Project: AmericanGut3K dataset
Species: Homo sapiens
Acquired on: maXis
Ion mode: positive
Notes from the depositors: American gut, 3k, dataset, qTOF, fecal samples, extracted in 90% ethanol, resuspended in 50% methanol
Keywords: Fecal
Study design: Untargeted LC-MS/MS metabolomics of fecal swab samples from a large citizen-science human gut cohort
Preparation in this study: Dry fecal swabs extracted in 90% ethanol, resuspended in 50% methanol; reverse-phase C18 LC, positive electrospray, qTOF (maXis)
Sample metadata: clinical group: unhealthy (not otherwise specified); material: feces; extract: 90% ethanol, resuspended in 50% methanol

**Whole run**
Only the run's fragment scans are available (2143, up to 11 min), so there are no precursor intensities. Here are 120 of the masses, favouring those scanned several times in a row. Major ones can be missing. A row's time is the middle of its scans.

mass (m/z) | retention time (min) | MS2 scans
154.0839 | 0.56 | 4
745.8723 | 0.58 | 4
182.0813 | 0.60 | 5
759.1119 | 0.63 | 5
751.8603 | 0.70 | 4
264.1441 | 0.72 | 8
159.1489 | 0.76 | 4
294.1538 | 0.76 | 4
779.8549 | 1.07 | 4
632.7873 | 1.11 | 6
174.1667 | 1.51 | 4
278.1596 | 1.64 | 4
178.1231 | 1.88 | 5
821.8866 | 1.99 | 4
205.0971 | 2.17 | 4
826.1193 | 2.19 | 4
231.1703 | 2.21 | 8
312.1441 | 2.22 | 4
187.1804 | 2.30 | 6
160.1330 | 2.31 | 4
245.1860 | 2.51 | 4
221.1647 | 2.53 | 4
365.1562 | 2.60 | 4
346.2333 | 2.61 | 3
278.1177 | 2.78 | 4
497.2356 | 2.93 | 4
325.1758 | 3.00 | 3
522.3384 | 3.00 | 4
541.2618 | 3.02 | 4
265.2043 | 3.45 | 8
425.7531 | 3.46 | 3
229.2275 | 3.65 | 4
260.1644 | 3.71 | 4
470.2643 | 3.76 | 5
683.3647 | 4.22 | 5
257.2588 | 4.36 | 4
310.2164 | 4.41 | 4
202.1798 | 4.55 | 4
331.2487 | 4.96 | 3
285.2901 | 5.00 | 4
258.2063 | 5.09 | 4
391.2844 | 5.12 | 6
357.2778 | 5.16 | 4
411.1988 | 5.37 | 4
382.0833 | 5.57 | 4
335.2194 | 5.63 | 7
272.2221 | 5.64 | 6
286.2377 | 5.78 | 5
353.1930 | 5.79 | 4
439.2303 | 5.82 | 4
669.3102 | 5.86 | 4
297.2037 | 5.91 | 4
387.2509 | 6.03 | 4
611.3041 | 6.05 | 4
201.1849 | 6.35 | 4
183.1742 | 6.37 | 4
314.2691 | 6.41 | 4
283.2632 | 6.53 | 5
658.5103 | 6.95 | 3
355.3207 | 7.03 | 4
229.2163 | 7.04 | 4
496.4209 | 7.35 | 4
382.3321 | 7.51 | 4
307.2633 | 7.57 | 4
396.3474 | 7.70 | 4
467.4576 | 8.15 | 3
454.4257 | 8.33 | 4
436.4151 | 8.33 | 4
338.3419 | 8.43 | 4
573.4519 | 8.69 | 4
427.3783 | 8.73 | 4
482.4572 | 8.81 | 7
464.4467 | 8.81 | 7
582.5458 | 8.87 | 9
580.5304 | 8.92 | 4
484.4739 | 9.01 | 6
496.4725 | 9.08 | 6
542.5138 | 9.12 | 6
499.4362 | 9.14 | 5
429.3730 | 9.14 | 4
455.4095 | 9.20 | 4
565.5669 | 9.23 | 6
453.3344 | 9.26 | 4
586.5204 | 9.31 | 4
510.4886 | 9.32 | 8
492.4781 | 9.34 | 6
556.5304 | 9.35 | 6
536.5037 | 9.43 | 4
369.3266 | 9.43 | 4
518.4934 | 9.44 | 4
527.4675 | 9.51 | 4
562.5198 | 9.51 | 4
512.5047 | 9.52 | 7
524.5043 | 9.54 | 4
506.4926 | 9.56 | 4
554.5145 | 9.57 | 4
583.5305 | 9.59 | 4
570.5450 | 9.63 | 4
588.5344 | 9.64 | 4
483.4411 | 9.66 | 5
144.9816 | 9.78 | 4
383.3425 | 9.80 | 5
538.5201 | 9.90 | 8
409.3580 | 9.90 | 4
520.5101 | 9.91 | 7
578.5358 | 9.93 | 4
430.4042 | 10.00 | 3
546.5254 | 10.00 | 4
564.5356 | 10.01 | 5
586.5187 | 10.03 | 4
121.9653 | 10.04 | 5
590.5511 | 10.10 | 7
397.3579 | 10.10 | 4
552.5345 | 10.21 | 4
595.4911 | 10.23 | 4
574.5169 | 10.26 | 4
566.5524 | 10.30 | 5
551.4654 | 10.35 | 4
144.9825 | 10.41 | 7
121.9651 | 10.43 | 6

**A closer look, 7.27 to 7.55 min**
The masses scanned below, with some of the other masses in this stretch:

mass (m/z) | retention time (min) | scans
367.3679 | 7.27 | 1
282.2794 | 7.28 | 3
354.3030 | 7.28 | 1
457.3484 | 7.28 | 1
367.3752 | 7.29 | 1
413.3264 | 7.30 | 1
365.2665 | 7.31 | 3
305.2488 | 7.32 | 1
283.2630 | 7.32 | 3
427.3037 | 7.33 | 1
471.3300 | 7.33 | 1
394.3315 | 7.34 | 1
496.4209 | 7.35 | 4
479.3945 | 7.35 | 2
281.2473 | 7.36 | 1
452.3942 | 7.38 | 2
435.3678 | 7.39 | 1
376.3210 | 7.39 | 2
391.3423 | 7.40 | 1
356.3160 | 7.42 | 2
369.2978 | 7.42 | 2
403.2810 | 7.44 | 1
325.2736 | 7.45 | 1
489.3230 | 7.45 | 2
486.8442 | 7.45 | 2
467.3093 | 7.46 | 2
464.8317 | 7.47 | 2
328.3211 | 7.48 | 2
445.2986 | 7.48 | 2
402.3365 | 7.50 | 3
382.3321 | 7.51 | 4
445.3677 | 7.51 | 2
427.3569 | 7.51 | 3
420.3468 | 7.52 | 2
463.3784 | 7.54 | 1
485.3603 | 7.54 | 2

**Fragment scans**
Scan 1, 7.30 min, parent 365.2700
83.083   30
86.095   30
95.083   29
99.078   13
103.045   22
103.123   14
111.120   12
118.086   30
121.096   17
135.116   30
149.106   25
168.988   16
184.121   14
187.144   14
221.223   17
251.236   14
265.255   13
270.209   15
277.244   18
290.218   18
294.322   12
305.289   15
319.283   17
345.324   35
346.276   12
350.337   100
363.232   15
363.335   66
Small ions: 118.086 C5H12NO2+, 103.123 C5H15N2+.

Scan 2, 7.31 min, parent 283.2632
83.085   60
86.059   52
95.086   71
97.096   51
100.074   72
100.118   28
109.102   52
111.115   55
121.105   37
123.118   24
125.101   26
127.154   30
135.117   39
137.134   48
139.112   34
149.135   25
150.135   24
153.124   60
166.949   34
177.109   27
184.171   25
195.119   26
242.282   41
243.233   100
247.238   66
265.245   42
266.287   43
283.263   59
Tentative composition C18H35O2+.

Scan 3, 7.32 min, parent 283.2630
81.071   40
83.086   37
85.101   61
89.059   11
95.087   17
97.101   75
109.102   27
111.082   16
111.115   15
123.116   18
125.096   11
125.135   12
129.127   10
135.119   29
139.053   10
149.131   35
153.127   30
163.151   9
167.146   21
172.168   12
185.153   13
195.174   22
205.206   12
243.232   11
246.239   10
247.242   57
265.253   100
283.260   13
Ion formula C18H35O2+; adduct and structure open.
Peaks:
  83.086 C6H11+
  85.101 C6H13+
  97.101 C7H13+
  109.102 C8H13+
  123.116 C9H15+
  125.096 C8H13O+
  129.127 C8H17O+
  149.131 C11H17+
  153.127 C10H17O+
  185.153 C11H21O2+
  195.174 C13H23O+
  243.232 C15H31O2+
  247.242 C18H31+
  283.260 precursor

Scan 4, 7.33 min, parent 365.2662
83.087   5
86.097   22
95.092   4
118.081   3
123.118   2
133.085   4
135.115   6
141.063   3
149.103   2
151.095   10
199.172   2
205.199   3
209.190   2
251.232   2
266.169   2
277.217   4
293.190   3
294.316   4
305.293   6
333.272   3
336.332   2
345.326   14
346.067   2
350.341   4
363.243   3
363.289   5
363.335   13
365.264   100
Small ions: 133.085 C6H13O3+, 86.097 C5H12N+.

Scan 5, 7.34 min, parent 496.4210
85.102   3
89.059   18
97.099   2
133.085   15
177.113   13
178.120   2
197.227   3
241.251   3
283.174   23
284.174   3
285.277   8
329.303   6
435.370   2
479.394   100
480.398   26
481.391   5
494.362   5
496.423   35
[M+NH4]+ of C26H54O7; a weak lead is 3,6,9,12,15,18-Hexaoxadotriacontan-1-ol, CCCCCCCCCCCCCCOCCOCCOCCOCCOCCOCCO or something close to it.
Peaks:
  283.174 C12H27O7+
  479.394 C26H55O7+
  496.423 precursor

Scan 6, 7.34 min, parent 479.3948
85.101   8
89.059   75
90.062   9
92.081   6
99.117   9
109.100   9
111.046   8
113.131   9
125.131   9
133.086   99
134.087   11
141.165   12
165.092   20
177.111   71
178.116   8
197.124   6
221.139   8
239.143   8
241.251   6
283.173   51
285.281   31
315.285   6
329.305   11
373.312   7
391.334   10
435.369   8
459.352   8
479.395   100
Elutes with scan 5, and together they fit one molecule, C26H54O7, as [M+NH4]+ there and [M+H]+ here. The ion is then C26H55O7+.
Structure candidates for C26H54O7 [M+H]+, most likely first:
  3,6,9,12,15,18-Hexaoxadotriacontan-1-ol, CCCCCCCCCCCCCCOCCOCCOCCOCCOCCOCCO 0.31
  CCCCCCCCCCCCCCC(O)COCCOCCOCCOCCOCCO 0.04
  something else 0.65
Peaks:
  85.101 C6H13+
  99.117 C7H15+
  113.131 C8H17+
  329.305 C20H41O3+
  479.395 precursor

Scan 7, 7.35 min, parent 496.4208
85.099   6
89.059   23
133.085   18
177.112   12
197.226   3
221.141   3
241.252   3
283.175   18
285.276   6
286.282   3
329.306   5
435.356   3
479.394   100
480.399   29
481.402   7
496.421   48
[M+NH4]+ of C26H54O7; a weak lead is 3,6,9,12,15,18-Hexaoxadotriacontan-1-ol, CCCCCCCCCCCCCCOCCOCCOCCOCCOCCOCCO or something close to it.
Peaks:
  283.175 C12H27O7+
  479.394 C26H55O7+
  496.421 precursor

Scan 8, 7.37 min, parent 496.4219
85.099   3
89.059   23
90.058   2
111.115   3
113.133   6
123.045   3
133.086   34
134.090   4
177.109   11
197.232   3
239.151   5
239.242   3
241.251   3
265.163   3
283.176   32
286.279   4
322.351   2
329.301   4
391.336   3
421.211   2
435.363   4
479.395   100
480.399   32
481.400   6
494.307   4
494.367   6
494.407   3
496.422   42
Tentative composition C26H58NO7+. A better scan would help confirm this.

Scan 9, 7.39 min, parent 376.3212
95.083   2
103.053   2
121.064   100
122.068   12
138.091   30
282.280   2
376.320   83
C24H42NO2+; most likely C24H41NO2 as [M+H]+. No structure assigned. A better scan would help confirm this.
Peaks:
  121.064 C8H9O+
  138.091 C8H12NO+
  376.320 precursor

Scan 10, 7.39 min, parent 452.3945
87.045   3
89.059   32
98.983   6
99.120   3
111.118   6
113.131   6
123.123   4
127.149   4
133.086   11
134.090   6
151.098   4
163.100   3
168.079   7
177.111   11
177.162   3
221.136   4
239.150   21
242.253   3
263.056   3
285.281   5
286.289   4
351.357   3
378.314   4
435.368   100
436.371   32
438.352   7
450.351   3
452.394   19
C24H54NO6+; most likely C24H50O6 as [M+NH4]+. No structure assigned.
Structure candidates for C24H50O6 [M+NH4]+, most likely first:
  CCCCCCCCCCCCCCOCCOCCOCCOCCOCCO 0.39
  something else 0.61
Peaks:
  435.368 C24H51O6+
  452.394 precursor

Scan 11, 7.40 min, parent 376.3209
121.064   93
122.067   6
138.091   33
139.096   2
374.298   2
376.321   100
C24H42NO2+; most likely C24H41NO2 as [M+H]+. No structure assigned. A better scan would help confirm this.
Peaks:
  121.064 C8H9O+
  138.091 C8H12NO+
  376.321 precursor

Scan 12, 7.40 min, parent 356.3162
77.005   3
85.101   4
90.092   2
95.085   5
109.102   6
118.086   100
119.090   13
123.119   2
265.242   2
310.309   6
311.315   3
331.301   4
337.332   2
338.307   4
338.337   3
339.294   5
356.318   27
[M+H]+ of C21H41NO3; a weak lead is N-Palmitoyl valine, CCCCCCCCCCCCCCCC(=O)NC(C(=O)O)C(C)C or something close to it. A better scan would help confirm this.
Peaks:
  85.101 C6H13+
  95.085 C7H11+
  109.102 C8H13+
  118.086 C5H12NO2+
  356.318 precursor

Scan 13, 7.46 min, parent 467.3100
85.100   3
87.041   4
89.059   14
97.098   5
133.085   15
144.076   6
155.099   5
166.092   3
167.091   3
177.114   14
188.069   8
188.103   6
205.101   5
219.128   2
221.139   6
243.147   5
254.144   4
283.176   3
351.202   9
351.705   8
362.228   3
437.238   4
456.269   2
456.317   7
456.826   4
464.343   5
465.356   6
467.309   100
Small ions: 167.091 C6H15O5+, 144.076 C5H10N3O2+, 133.085 C6H13O3+.

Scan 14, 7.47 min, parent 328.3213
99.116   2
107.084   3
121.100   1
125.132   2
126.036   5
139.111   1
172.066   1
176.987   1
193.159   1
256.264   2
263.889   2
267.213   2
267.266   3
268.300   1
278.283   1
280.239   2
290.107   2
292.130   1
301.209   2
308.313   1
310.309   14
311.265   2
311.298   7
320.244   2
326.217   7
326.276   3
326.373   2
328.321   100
Ion formula C20H42NO2+; adduct and structure open.

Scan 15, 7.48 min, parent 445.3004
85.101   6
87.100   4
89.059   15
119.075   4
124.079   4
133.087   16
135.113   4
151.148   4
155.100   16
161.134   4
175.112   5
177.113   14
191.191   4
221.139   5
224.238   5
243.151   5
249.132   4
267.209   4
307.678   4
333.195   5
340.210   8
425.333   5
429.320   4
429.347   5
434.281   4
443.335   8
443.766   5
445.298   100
Small ions: 151.148 C11H19+, 135.113 C5H15N2O2+, 89.059 C4H9O2+, 85.101 C6H13+.

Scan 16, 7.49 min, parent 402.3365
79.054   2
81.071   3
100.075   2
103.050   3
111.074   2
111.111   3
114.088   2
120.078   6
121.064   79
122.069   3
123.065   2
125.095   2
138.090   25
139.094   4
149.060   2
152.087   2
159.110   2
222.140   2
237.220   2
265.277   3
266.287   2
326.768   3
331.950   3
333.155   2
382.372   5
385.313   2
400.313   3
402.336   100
Ion formula C26H44NO2+; adduct and structure open. A better scan would help confirm this.
Peaks:
  121.064 C8H9O+
  402.336 precursor

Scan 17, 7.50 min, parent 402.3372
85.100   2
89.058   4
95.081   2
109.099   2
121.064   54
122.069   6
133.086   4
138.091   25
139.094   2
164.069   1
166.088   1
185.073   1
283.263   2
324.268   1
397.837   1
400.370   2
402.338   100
C26H44NO2+; most likely C26H43NO2 as [M+H]+. No structure assigned. A better scan would help confirm this.
Peaks:
  121.064 C8H9O+
  138.091 C8H12NO+
  402.338 precursor

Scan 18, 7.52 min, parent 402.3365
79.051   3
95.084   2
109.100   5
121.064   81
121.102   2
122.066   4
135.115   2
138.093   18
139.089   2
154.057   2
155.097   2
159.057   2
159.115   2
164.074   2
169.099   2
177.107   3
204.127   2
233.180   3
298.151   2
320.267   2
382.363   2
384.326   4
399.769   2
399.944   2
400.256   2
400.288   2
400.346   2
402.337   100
Ion formula C26H44NO2+; adduct and structure open. A better scan would help confirm this.
Peaks:
  109.100 C8H13+
  121.064 C8H9O+
  384.326 C26H42NO+
  402.337 precursor

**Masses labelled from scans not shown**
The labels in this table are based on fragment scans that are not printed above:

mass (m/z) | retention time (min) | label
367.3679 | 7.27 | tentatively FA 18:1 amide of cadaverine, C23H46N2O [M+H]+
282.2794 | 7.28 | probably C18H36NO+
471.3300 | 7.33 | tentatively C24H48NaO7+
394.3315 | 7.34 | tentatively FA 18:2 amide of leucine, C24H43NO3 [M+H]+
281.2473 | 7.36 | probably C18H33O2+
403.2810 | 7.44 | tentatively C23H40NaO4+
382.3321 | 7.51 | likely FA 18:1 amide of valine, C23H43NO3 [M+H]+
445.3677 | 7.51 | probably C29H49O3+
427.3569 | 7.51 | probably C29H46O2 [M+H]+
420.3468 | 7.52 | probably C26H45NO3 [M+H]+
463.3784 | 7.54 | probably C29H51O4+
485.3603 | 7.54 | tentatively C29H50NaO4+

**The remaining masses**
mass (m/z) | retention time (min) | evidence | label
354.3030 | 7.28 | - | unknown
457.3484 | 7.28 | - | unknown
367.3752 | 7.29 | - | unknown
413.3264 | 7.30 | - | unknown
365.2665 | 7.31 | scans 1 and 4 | unknown
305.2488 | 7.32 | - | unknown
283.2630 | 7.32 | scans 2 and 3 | tentatively C18H35O2+
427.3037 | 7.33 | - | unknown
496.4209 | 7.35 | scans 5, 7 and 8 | tentatively 3,6,9,12,15,18-Hexaoxadotriacontan-1-ol or an isomer, C26H54O7 [M+NH4]+, usually a lab contaminant
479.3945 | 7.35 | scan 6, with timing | probably [M+H]+ of the molecule that gives 496.4209 (tentatively 3,6,9,12,15,18-Hexaoxadotriacontan-1-ol or an isomer), usually a lab contaminant
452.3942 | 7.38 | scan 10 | probably C24H50O6 [M+NH4]+
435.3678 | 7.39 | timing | probably [M+H]+ of the molecule that gives 452.3942 (C24H50O6)
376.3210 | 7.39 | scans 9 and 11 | probably C24H41NO2 [M+H]+
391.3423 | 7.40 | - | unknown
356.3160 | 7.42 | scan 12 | tentatively N-Palmitoyl valine or an isomer, C21H41NO3 [M+H]+
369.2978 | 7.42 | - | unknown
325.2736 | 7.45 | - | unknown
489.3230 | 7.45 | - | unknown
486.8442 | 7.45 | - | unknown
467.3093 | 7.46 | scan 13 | unknown
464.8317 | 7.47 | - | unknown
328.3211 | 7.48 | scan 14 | probably C20H42NO2+
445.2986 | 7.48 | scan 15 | unknown
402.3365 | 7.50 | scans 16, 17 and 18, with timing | probably [M+H-H2O]+ of the molecule that gives 420.3468 (C26H45NO3)

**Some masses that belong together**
- At 7.35 min, 2 masses probably come from one molecule, tentatively 3,6,9,12,15,18-Hexaoxadotriacontan-1-ol or an isomer (C26H54O7), usually a lab contaminant: 496.4209 [M+NH4]+ and 479.3945 [M+H]+.
- At 7.38 min, 2 masses probably come from one molecule, C24H50O6: 452.3942 [M+NH4]+ and 435.3678 [M+H]+.
- At 7.52 min, 2 masses probably come from one molecule, C26H45NO3: 420.3468 [M+H]+ and 402.3365 [M+H-H2O]+.